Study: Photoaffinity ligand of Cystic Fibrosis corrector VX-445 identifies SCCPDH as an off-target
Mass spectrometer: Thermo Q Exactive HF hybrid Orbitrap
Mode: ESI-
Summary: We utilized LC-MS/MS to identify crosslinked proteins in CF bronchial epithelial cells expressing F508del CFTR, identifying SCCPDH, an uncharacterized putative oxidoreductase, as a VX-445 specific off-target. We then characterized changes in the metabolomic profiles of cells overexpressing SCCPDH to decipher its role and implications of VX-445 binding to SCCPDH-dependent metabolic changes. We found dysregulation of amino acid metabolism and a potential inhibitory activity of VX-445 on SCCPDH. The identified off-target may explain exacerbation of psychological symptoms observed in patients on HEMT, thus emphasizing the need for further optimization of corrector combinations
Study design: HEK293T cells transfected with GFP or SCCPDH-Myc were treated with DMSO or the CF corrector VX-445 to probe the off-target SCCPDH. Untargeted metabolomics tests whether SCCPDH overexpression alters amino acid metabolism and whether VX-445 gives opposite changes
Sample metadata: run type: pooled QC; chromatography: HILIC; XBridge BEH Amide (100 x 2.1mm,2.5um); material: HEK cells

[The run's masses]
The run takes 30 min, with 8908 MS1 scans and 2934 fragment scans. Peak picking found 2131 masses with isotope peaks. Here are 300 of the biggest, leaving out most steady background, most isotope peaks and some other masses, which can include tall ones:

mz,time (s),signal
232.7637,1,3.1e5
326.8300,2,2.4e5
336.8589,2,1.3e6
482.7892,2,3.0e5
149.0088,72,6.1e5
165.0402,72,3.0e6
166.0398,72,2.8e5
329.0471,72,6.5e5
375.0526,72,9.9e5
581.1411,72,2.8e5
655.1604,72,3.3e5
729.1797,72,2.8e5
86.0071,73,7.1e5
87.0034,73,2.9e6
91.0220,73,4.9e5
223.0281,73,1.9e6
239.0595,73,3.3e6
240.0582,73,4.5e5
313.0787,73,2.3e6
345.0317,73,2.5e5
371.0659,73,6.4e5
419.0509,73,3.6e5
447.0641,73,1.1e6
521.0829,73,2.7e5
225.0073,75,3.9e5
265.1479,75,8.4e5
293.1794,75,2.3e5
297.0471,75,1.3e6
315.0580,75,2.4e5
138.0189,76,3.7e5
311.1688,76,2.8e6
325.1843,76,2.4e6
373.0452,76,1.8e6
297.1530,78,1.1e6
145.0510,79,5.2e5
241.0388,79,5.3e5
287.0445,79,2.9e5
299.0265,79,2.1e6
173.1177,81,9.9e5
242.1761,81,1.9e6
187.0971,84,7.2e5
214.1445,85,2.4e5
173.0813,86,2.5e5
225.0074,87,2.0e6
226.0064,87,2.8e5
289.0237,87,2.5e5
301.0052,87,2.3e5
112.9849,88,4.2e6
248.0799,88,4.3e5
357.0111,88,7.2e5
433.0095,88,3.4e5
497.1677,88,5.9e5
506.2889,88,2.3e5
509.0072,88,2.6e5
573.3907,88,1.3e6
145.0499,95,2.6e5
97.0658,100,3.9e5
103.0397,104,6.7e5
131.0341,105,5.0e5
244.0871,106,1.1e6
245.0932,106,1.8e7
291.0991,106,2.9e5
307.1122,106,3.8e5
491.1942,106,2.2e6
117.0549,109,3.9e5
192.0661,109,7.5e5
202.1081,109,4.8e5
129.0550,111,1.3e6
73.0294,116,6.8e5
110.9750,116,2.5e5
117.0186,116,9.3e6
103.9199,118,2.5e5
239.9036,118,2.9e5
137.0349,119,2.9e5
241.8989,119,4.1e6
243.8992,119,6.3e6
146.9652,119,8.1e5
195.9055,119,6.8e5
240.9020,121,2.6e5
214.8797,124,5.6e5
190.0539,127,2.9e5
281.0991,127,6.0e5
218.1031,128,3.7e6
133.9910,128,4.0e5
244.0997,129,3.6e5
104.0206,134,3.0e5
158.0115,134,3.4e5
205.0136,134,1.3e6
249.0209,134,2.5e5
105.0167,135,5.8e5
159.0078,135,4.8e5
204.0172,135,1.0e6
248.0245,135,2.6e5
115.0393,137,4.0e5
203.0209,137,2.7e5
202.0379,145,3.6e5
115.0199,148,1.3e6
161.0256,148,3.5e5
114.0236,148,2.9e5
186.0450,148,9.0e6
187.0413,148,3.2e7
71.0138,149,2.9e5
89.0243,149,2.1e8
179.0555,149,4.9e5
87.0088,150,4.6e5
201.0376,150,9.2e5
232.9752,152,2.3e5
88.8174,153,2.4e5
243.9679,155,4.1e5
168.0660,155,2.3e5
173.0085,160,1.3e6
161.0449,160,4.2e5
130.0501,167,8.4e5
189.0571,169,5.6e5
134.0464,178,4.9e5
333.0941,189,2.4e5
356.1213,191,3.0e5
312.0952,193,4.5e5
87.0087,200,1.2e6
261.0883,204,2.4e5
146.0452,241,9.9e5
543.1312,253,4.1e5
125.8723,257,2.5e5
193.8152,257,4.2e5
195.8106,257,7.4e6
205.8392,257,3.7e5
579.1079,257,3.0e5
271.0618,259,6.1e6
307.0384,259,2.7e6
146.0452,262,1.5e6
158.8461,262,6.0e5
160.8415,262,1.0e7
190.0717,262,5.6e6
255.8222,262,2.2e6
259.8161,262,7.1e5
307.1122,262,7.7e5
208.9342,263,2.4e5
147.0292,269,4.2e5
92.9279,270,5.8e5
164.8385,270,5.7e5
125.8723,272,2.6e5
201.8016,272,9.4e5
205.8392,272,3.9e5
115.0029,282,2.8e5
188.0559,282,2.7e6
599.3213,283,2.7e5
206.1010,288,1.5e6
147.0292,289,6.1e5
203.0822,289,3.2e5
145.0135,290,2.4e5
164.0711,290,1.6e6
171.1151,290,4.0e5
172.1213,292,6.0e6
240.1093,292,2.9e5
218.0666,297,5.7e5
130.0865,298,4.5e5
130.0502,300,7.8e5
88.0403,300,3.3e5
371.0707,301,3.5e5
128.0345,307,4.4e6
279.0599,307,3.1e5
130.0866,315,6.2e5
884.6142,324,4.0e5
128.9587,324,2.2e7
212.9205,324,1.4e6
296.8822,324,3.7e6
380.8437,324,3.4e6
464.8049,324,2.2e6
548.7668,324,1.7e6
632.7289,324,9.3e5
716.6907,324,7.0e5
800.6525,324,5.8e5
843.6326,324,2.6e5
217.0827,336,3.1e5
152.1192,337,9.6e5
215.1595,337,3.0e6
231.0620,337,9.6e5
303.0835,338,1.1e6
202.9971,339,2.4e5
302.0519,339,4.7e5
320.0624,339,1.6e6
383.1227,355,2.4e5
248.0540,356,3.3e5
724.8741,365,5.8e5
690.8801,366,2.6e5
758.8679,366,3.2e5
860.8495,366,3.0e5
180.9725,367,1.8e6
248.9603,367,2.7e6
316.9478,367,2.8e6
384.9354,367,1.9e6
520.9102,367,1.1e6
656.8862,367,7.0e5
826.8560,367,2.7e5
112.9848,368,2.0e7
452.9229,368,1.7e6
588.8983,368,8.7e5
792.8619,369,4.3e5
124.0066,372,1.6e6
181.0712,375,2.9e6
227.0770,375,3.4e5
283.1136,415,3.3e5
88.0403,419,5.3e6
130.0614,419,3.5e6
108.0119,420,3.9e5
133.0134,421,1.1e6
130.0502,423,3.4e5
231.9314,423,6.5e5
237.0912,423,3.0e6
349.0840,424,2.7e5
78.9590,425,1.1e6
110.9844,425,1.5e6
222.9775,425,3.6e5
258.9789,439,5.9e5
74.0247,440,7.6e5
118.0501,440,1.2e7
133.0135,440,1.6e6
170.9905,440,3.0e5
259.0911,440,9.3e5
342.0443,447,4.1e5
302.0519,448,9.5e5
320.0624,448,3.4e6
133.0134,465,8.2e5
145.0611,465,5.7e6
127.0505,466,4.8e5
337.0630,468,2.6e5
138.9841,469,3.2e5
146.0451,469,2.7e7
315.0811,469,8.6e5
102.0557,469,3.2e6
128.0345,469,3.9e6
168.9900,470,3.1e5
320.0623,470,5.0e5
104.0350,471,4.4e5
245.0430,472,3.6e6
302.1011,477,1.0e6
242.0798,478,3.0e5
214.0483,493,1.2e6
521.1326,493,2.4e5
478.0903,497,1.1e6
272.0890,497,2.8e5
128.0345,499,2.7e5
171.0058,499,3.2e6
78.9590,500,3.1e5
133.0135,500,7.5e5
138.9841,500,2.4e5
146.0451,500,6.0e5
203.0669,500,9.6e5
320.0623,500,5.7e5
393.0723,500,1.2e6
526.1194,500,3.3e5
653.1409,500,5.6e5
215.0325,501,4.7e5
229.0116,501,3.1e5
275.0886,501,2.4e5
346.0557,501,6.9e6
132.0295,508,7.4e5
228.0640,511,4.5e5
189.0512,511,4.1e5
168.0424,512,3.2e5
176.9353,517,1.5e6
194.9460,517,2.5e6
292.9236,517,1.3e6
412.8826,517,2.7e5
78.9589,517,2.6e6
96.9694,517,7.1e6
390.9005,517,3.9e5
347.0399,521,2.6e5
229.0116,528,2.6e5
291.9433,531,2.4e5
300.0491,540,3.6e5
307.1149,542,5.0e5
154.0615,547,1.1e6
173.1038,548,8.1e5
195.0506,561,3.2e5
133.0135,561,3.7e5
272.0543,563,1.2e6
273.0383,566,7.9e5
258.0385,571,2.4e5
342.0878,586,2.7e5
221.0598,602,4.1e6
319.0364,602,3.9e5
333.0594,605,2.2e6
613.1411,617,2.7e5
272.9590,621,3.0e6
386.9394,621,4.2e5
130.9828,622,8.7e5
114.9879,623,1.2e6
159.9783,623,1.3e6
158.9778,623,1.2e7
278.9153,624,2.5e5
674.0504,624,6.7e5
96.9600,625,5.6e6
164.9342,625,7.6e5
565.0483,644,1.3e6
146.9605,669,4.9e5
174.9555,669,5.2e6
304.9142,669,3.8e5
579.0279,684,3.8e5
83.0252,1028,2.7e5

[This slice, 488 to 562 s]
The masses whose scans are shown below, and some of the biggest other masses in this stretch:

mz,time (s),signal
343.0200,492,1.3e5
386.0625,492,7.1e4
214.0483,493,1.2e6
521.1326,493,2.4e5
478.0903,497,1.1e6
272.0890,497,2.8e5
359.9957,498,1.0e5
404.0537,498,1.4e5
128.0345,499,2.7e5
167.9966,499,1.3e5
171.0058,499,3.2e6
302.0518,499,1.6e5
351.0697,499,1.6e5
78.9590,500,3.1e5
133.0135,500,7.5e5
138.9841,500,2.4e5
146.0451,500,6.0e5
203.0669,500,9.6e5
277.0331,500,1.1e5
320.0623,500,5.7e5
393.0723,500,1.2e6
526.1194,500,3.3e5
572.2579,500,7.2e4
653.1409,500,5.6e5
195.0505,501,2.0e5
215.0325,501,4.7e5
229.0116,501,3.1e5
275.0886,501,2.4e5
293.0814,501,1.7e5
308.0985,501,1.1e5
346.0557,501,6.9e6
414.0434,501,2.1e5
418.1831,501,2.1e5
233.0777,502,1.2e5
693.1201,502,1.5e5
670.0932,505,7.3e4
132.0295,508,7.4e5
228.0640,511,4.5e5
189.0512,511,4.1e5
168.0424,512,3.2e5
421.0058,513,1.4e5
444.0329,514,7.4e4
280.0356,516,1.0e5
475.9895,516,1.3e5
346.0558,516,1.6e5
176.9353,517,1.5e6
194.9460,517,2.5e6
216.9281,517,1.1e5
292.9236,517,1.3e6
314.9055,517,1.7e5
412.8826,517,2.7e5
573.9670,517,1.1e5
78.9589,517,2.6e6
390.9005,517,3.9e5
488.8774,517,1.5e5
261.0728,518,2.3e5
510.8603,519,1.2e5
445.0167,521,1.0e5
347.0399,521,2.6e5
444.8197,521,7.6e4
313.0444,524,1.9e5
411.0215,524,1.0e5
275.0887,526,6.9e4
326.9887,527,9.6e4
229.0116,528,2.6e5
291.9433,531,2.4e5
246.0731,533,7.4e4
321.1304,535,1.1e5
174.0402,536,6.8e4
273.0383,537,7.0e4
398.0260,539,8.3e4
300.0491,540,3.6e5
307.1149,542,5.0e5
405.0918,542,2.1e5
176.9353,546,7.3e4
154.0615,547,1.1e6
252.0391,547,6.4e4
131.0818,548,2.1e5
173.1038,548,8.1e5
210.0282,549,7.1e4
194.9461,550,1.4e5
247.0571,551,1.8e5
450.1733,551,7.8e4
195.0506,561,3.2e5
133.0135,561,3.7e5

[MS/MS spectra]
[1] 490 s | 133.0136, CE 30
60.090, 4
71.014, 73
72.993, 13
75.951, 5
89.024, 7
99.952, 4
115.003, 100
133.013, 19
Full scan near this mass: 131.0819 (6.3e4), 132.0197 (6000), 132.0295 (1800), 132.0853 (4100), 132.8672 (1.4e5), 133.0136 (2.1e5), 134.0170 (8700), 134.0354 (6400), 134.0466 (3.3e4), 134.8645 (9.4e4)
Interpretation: The ion is C4H5O5-.

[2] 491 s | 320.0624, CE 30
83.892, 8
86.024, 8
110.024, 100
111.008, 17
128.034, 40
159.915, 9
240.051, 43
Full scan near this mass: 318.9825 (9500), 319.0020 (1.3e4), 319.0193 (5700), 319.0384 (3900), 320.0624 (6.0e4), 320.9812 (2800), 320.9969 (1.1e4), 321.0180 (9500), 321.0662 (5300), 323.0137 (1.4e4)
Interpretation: C11H14NO10-; most likely C11H15NO10 as [M-H]-. No structure assigned.
Structure candidates for C11H15NO10 [M-H]-, most likely first:
O=C(O)CCC(NC(=O)CC(O)(CC(=O)O)C(=O)O)C(=O)O: 0.47
O=C(O)CCC(NC(=O)C(O)(CC(=O)O)CC(=O)O)C(=O)O: 0.30
none of these: 0.23

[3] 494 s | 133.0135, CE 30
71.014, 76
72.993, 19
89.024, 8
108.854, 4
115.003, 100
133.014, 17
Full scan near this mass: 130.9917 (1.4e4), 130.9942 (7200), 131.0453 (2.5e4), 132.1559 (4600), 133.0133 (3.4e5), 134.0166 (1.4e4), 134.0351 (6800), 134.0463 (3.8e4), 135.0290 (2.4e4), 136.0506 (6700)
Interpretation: The ion is C4H5O5-.

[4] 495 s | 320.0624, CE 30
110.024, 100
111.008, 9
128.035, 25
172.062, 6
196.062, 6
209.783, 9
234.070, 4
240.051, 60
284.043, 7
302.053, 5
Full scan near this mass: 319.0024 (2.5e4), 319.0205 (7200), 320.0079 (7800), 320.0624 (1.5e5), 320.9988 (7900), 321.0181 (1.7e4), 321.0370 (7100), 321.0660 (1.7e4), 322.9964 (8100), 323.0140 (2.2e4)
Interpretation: C11H14NO10-; most likely C11H15NO10 as [M-H]-. No structure assigned. Class: Carboxylic acids and derivatives.
Structure candidates for C11H15NO10 [M-H]-, most likely first:
O=C(O)CCC(NC(=O)CC(O)(CC(=O)O)C(=O)O)C(=O)O: 0.47
O=C(O)CCC(NC(=O)C(O)(CC(=O)O)CC(=O)O)C(=O)O: 0.30
none of these: 0.23

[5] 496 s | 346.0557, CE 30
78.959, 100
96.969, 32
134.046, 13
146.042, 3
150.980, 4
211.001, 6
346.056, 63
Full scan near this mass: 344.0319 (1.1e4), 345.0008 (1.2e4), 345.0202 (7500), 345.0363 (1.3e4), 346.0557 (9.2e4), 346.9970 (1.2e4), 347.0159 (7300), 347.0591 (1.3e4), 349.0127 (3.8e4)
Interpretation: Neutral formula C10H14N5O7P ([M-H]-); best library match adenosine 5'-monophosphate, SMILES Nc1ncnc2c1ncn2C1OC(COP(=O)(O)O)C(O)C1O. The isomer 3'-AMP (Nc1ncnc2c1ncn2C1OC(CO)C(OP(=O)(O)O)C1O) fits about as well.

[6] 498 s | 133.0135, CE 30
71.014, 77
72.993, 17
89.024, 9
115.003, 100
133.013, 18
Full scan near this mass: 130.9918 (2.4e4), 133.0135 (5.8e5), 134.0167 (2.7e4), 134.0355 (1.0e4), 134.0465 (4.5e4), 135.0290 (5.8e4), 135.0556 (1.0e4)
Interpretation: The ion is C4H5O5-.

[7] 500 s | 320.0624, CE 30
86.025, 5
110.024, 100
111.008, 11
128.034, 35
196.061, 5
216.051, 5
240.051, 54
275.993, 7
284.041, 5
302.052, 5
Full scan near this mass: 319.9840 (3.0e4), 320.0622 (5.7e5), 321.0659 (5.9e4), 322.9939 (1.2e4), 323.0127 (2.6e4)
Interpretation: C11H14NO10-; most likely C11H15NO10 as [M-H]-. No structure assigned.
Structure candidates for C11H15NO10 [M-H]-, most likely first:
O=C(O)CCC(NC(=O)CC(O)(CC(=O)O)C(=O)O)C(=O)O: 0.47
O=C(O)CCC(NC(=O)C(O)(CC(=O)O)CC(=O)O)C(=O)O: 0.30
none of these: 0.23

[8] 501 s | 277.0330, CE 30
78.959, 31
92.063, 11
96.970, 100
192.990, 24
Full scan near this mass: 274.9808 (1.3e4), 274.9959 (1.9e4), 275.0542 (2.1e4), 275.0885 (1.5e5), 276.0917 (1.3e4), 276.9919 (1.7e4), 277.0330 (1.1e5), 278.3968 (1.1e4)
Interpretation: Mass differences fit C6H12O6 to 96.970. Ion formula probably C6H14O10P-.
Structure candidates, most likely first:
Xylitol 5-phosphate, O=P(O)(O)OCC(O)C(O)C(O)CO as [M+HCOO]-: 0.18
O=P(O)(O)OC(O)C(O)C(O)C(O)C(O)CO as [M-H]-: 0.06
none of these: 0.76

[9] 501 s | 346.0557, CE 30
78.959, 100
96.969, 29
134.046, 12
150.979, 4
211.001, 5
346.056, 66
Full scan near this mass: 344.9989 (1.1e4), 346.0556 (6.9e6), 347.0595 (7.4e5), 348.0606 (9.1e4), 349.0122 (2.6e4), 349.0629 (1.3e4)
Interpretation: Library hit: adenosine 5'-monophosphate; C10H14N5O7P; [M-H]-; Nc1ncnc2c1ncn2C1OC(COP(=O)(O)O)C(O)C1O. Could also be 3'-AMP (Nc1ncnc2c1ncn2C1OC(CO)C(OP(=O)(O)O)C1O).

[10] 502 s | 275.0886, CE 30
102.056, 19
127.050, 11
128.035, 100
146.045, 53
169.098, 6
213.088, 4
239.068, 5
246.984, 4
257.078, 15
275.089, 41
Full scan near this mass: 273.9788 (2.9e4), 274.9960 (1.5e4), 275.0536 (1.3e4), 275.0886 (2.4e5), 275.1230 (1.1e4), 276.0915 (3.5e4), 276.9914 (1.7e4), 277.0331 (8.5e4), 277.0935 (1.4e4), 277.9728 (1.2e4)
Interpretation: The ion is C10H15N2O7-. Class: Carboxylic acids and derivatives.

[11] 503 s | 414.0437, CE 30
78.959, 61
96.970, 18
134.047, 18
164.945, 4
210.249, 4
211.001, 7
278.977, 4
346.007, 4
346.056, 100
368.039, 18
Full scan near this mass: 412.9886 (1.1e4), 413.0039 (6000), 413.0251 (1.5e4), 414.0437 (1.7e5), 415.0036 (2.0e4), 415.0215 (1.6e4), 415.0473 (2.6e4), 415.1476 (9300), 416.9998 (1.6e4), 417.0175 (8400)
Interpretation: Appears at about the same time as scan 5, and together they fit one molecule, C10H14N5O7P, as [M-H]- there and [M-H+HCOONa]- here. So this ion is probably C11H14N5NaO9P-.

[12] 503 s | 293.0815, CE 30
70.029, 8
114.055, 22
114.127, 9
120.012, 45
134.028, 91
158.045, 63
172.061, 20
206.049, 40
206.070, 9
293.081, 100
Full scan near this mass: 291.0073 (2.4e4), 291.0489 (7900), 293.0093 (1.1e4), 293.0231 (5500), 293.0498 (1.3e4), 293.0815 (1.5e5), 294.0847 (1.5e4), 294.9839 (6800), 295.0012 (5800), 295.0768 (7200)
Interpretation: The ion is C10H17N2O6S-.

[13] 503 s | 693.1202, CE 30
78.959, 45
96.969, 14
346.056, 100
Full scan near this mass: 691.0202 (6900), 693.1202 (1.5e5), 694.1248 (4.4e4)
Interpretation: Appears at about the same time as scan 5, and the two masses fit one molecule, C10H14N5O7P, as [M-H]- there and [2M-H]- here. The ion is then C20H27N10O14P2-.

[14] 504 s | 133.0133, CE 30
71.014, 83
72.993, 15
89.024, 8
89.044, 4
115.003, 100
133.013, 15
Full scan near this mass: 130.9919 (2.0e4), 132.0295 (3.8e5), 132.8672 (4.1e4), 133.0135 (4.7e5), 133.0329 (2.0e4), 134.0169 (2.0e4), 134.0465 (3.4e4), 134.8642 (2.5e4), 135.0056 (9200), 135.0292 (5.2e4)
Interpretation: The ion is C4H5O5-.

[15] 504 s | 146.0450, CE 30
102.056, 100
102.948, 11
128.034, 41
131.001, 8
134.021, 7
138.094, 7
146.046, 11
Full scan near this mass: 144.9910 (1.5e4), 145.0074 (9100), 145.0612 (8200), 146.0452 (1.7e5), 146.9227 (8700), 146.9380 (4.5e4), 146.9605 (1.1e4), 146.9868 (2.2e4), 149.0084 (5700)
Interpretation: The ion is C5H8NO4-.

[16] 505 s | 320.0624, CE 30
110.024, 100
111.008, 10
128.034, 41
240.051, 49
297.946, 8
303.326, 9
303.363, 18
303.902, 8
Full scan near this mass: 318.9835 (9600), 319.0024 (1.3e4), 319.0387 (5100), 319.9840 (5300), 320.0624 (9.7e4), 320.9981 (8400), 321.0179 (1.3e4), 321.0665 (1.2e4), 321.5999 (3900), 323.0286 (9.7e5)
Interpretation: C11H14NO10-; most likely C11H15NO10 as [M-H]-. No structure assigned.
Structure candidates for C11H15NO10 [M-H]-, most likely first:
O=C(O)CCC(NC(=O)CC(O)(CC(=O)O)C(=O)O)C(=O)O: 0.47
O=C(O)CCC(NC(=O)C(O)(CC(=O)O)CC(=O)O)C(=O)O: 0.30
none of these: 0.23

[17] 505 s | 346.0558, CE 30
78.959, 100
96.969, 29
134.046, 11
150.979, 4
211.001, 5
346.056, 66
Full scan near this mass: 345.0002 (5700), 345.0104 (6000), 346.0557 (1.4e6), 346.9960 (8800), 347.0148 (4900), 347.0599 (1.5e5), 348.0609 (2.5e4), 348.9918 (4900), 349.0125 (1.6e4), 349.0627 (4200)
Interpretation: Putatively adenosine 5'-monophosphate (C10H14N5O7P, [M-H]-): O1C(COP(=O)(O)O)C(O)C(O)C1n1cnc2c(N)ncnc21 Alternative with the same formula: 3'-AMP (Nc1ncnc2c1ncn2C1OC(CO)C(OP(=O)(O)O)C1O).

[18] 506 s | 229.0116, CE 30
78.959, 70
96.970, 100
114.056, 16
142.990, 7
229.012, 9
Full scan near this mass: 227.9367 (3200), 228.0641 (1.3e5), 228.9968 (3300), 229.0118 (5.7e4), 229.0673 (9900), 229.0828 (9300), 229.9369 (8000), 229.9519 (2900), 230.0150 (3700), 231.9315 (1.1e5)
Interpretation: The ion is C5H10O8P-.

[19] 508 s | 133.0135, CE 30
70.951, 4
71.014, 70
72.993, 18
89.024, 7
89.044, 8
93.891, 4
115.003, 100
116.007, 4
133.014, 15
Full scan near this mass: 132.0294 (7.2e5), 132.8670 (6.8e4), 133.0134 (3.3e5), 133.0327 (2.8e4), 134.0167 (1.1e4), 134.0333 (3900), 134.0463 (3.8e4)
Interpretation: The ion is C4H5O5-.

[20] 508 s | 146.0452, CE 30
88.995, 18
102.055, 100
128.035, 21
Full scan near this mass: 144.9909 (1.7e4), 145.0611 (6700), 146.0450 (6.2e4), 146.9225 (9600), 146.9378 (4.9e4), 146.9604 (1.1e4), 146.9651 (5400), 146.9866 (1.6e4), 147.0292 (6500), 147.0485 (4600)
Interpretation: The ion is C5H8NO4-.

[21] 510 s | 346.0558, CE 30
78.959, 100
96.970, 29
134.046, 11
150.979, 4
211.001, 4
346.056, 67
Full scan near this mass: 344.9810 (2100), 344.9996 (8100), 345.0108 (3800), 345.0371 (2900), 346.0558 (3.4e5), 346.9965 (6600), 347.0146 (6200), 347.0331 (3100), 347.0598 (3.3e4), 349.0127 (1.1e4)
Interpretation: [M-H]-, C10H14N5O7P, Nc1ncnc2c1ncn2C1OC(COP(=O)(O)O)C(O)C1O, adenosine 5'-monophosphate [level 2] The spectrum does not separate it from 3'-AMP (Nc1ncnc2c1ncn2C1OC(CO)C(OP(=O)(O)O)C1O).

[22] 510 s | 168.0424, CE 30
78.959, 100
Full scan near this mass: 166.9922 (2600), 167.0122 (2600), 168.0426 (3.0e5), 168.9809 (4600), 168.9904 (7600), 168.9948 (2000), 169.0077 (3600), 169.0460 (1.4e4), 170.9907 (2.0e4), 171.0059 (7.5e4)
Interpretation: The ion is C4H11NO4P-. This ion alone may not settle the call.

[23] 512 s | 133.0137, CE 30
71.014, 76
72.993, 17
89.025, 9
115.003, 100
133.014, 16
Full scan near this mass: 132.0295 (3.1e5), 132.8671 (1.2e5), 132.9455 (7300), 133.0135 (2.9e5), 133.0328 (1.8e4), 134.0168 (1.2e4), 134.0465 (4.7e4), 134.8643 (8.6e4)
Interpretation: The ion is C4H5O5-.

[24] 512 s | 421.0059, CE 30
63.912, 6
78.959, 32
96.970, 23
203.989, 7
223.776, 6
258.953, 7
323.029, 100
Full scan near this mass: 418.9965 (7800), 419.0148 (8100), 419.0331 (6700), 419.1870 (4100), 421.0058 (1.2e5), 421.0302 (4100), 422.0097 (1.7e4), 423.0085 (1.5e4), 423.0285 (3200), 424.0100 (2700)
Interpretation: Mass differences fit H3PO4 to 323.029. Formula candidates: C9H15N2O13P2-, score 0.16.

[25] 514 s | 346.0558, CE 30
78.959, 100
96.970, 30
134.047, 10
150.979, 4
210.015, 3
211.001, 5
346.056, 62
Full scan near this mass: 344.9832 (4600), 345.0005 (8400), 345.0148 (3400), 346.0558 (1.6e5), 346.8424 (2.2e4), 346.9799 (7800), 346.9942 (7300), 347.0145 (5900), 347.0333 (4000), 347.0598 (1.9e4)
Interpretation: Putatively adenosine 5'-monophosphate (C10H14N5O7P, [M-H]-): Nc1ncnc2c1ncn2C1OC(COP(=O)(O)O)C(O)C1O The isomer 3'-AMP (Nc1ncnc2c1ncn2C1OC(CO)C(OP(=O)(O)O)C1O) fits about as well.

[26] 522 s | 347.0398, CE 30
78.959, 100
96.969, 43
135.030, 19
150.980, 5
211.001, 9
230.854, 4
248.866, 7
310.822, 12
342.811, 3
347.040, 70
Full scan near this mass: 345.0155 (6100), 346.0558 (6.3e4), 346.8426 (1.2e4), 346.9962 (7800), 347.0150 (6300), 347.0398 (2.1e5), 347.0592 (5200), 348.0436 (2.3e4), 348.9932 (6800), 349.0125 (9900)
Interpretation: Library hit: Inosine-5'-monophosphate; C10H13N4O8P; [M-H]-; O=c1[nH]cnc2c1ncn2C1OC(COP(=O)(O)O)C(O)C1O. Stereochemistry is not determined.

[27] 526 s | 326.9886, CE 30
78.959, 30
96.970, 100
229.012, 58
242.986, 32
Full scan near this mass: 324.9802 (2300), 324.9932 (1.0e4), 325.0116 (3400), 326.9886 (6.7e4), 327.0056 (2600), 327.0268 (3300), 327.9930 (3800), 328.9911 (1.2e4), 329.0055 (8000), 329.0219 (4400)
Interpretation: The ion is C5H13O12P2-.

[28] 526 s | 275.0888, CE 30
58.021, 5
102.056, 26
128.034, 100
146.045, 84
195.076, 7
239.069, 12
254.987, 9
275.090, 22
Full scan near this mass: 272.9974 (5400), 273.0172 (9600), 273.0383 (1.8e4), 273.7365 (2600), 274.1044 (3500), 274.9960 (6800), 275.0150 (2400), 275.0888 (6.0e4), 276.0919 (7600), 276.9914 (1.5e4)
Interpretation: The ion is C10H15N2O7-.

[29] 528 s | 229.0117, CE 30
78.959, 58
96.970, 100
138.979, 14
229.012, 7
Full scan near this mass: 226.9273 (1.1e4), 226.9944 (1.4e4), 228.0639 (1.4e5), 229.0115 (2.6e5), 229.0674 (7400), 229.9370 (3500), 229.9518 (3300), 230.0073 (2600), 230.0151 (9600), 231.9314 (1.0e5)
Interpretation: The ion is C5H10O8P-.

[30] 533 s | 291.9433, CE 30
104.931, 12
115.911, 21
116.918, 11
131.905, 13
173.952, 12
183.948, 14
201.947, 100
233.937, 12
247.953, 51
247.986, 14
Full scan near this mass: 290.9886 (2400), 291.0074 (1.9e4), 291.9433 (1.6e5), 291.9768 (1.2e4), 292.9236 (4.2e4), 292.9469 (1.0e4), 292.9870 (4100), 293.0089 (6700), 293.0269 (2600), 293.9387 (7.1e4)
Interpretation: Reads as inorganic or metal-containing ion.

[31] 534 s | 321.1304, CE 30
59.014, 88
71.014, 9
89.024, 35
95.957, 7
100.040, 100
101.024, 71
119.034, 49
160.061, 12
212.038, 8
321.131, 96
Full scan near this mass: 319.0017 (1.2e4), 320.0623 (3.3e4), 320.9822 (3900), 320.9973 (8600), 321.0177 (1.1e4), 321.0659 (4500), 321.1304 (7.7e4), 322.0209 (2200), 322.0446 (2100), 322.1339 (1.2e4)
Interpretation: Formula candidates: C12H21N2O8-, score 0.67. Top candidate: [M-H]- of C12H22N2O8.

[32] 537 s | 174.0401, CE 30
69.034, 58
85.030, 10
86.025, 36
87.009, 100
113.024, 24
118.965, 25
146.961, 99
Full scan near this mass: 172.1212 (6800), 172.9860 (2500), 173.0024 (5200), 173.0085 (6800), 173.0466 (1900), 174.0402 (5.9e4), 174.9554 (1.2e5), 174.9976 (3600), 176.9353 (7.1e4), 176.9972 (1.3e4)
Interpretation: Ion formula probably C6H8NO5-.

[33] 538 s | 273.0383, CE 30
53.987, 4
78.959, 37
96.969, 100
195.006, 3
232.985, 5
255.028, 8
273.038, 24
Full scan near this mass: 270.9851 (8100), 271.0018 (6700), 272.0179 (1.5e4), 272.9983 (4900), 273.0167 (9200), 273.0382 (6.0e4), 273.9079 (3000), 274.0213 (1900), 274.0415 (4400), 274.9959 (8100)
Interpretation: C7H14O9P-; most likely C7H15O9P as [M-H]-. No structure assigned.

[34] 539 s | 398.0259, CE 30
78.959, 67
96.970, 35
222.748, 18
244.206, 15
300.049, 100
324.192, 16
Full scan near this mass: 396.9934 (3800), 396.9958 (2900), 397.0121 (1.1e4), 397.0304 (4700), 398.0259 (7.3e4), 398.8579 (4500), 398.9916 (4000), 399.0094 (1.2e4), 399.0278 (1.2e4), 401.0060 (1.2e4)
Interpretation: The ion is C8H18NO13P2-.

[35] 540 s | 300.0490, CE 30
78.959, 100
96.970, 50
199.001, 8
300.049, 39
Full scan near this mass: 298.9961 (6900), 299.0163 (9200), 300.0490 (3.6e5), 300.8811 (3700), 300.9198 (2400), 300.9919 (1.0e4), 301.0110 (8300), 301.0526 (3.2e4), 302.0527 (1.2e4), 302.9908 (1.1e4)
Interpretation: The ion is C8H15NO9P-.

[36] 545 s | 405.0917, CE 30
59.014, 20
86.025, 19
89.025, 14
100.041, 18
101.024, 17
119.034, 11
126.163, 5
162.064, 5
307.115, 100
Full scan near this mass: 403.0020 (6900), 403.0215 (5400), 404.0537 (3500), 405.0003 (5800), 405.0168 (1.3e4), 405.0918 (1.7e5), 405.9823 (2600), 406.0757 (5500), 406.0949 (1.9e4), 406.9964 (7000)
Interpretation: Mass differences fit H3PO4 to 307.115. Formula candidates: C11H22N2O12P-, score 0.27.

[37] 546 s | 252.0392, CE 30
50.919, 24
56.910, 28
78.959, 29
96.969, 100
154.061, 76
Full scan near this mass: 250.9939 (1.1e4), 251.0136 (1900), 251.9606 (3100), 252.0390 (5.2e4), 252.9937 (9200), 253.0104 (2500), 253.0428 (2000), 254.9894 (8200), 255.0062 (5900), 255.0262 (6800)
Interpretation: Mass differences fit H3PO4 to 154.061. Ion formula probably C6H11N3O6P-. Class: Carboxylic acids and derivatives.

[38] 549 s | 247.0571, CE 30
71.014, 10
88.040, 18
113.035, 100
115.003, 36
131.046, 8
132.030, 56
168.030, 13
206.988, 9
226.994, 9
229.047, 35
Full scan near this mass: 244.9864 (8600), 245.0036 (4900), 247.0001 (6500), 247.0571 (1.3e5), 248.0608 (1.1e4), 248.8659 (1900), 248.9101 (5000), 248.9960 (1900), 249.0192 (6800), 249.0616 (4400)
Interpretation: Mass differences fit H2O to 229.047. Likely Aspartyl-Aspartate, NC(CC(=O)O)C(=O)NC(CC(=O)O)C(=O)O or a close isomer (C8H12N2O7, [M-H]-). Class: Carboxylic acids and derivatives.

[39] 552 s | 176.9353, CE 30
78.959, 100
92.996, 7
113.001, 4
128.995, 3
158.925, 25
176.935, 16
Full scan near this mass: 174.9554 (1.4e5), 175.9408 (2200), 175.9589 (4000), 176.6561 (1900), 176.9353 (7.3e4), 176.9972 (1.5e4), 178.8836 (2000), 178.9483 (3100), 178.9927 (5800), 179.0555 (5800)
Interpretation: Reads as inorganic or metal-containing ion.

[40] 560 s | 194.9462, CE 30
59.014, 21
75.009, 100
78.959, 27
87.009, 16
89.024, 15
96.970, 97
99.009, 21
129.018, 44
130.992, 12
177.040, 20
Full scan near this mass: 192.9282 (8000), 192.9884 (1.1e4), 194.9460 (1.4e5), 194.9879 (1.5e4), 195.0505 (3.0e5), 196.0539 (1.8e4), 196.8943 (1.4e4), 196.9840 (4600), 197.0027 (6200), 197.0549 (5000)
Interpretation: Mass differences fit H3PO4 to 96.970. Likely salt cluster ion: C2H5O6PK-. The spectrum may be mixed.

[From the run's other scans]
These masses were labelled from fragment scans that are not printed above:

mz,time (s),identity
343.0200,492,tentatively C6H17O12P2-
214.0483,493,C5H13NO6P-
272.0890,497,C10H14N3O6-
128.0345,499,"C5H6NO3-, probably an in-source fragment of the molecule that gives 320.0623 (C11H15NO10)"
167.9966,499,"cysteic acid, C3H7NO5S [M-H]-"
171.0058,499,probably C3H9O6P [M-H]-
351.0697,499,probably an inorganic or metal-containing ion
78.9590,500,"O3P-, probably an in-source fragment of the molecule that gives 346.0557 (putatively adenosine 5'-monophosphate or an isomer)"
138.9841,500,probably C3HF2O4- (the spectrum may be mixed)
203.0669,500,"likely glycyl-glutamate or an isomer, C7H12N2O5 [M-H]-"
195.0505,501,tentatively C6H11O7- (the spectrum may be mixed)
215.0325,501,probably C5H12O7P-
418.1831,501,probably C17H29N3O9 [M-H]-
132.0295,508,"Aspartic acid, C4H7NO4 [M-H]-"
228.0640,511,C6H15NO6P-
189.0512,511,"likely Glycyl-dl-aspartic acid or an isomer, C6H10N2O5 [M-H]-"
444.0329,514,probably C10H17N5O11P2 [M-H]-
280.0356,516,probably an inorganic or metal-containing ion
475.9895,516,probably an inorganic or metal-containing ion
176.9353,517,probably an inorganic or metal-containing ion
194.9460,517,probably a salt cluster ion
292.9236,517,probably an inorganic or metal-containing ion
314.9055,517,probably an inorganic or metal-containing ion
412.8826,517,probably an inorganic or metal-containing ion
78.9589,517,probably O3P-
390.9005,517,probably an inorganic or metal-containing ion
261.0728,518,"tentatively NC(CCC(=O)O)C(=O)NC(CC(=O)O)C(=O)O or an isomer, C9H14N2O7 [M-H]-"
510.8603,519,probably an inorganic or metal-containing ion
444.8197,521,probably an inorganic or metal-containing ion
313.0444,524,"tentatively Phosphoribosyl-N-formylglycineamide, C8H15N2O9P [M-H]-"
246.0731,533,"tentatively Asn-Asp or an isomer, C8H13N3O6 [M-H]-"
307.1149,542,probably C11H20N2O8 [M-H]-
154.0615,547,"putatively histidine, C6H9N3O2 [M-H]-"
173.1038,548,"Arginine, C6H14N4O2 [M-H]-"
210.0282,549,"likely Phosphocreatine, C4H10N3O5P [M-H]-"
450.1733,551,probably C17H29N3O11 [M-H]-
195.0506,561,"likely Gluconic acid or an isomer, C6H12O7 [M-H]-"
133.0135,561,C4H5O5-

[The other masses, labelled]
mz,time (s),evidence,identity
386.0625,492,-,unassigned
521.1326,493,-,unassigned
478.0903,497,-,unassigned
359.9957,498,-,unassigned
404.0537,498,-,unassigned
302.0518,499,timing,probably [M-H-H2O]- of the molecule that gives 320.0623 (C11H15NO10)
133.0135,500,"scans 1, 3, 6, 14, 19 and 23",C4H5O5-
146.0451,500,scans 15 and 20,C5H8NO4-
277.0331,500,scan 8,tentatively C6H14O10P-
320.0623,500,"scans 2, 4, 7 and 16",probably C11H15NO10 [M-H]-
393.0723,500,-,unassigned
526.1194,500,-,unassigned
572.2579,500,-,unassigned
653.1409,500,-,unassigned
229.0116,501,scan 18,C5H10O8P-
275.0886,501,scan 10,C10H15N2O7-
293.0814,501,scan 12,C10H17N2O6S-
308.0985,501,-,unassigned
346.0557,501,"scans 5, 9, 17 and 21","putatively adenosine 5'-monophosphate or an isomer, C10H14N5O7P [M-H]-"
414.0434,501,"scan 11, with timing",probably [M-H+HCOONa]- of the molecule that gives 346.0557 (putatively adenosine 5'-monophosphate or an isomer)
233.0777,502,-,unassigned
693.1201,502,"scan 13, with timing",probably [2M-H]- of the molecule that gives 346.0557 (putatively adenosine 5'-monophosphate or an isomer)
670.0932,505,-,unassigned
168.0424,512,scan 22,probably C4H11NO4P-
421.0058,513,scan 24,unassigned
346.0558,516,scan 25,"putatively adenosine 5'-monophosphate or an isomer, C10H14N5O7P [M-H]-"
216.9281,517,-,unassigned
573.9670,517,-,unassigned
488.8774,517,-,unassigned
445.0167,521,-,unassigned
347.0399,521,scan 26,"putatively Inosine-5'-monophosphate, C10H13N4O8P [M-H]-"
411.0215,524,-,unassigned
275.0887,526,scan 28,C10H15N2O7-
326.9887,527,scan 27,C5H13O12P2-
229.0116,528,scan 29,C5H10O8P-
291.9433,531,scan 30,probably an inorganic or metal-containing ion
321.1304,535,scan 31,unassigned
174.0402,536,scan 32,tentatively C6H8NO5-
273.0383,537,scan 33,probably C7H15O9P [M-H]-
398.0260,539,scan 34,C8H18NO13P2-
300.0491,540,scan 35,C8H15NO9P-
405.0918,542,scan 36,unassigned
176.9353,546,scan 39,probably an inorganic or metal-containing ion
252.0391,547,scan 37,tentatively C6H11N3O6P-
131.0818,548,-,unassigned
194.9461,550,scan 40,probably a salt cluster ion
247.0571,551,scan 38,"likely Aspartyl-Aspartate or an isomer, C8H12N2O7 [M-H]-"

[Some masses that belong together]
- At 500 s, 3 masses probably come from one molecule, C11H15NO10: 320.0623 [M-H]-, 302.0518 [M-H-H2O]- and 128.0345 fragment.
- At 501 s, 4 masses probably come from one molecule, putatively adenosine 5'-monophosphate or an isomer (C10H14N5O7P): 346.0557 [M-H]-, 414.0434 [M-H+HCOONa]-, 693.1201 [2M-H]- and 78.9590 fragment.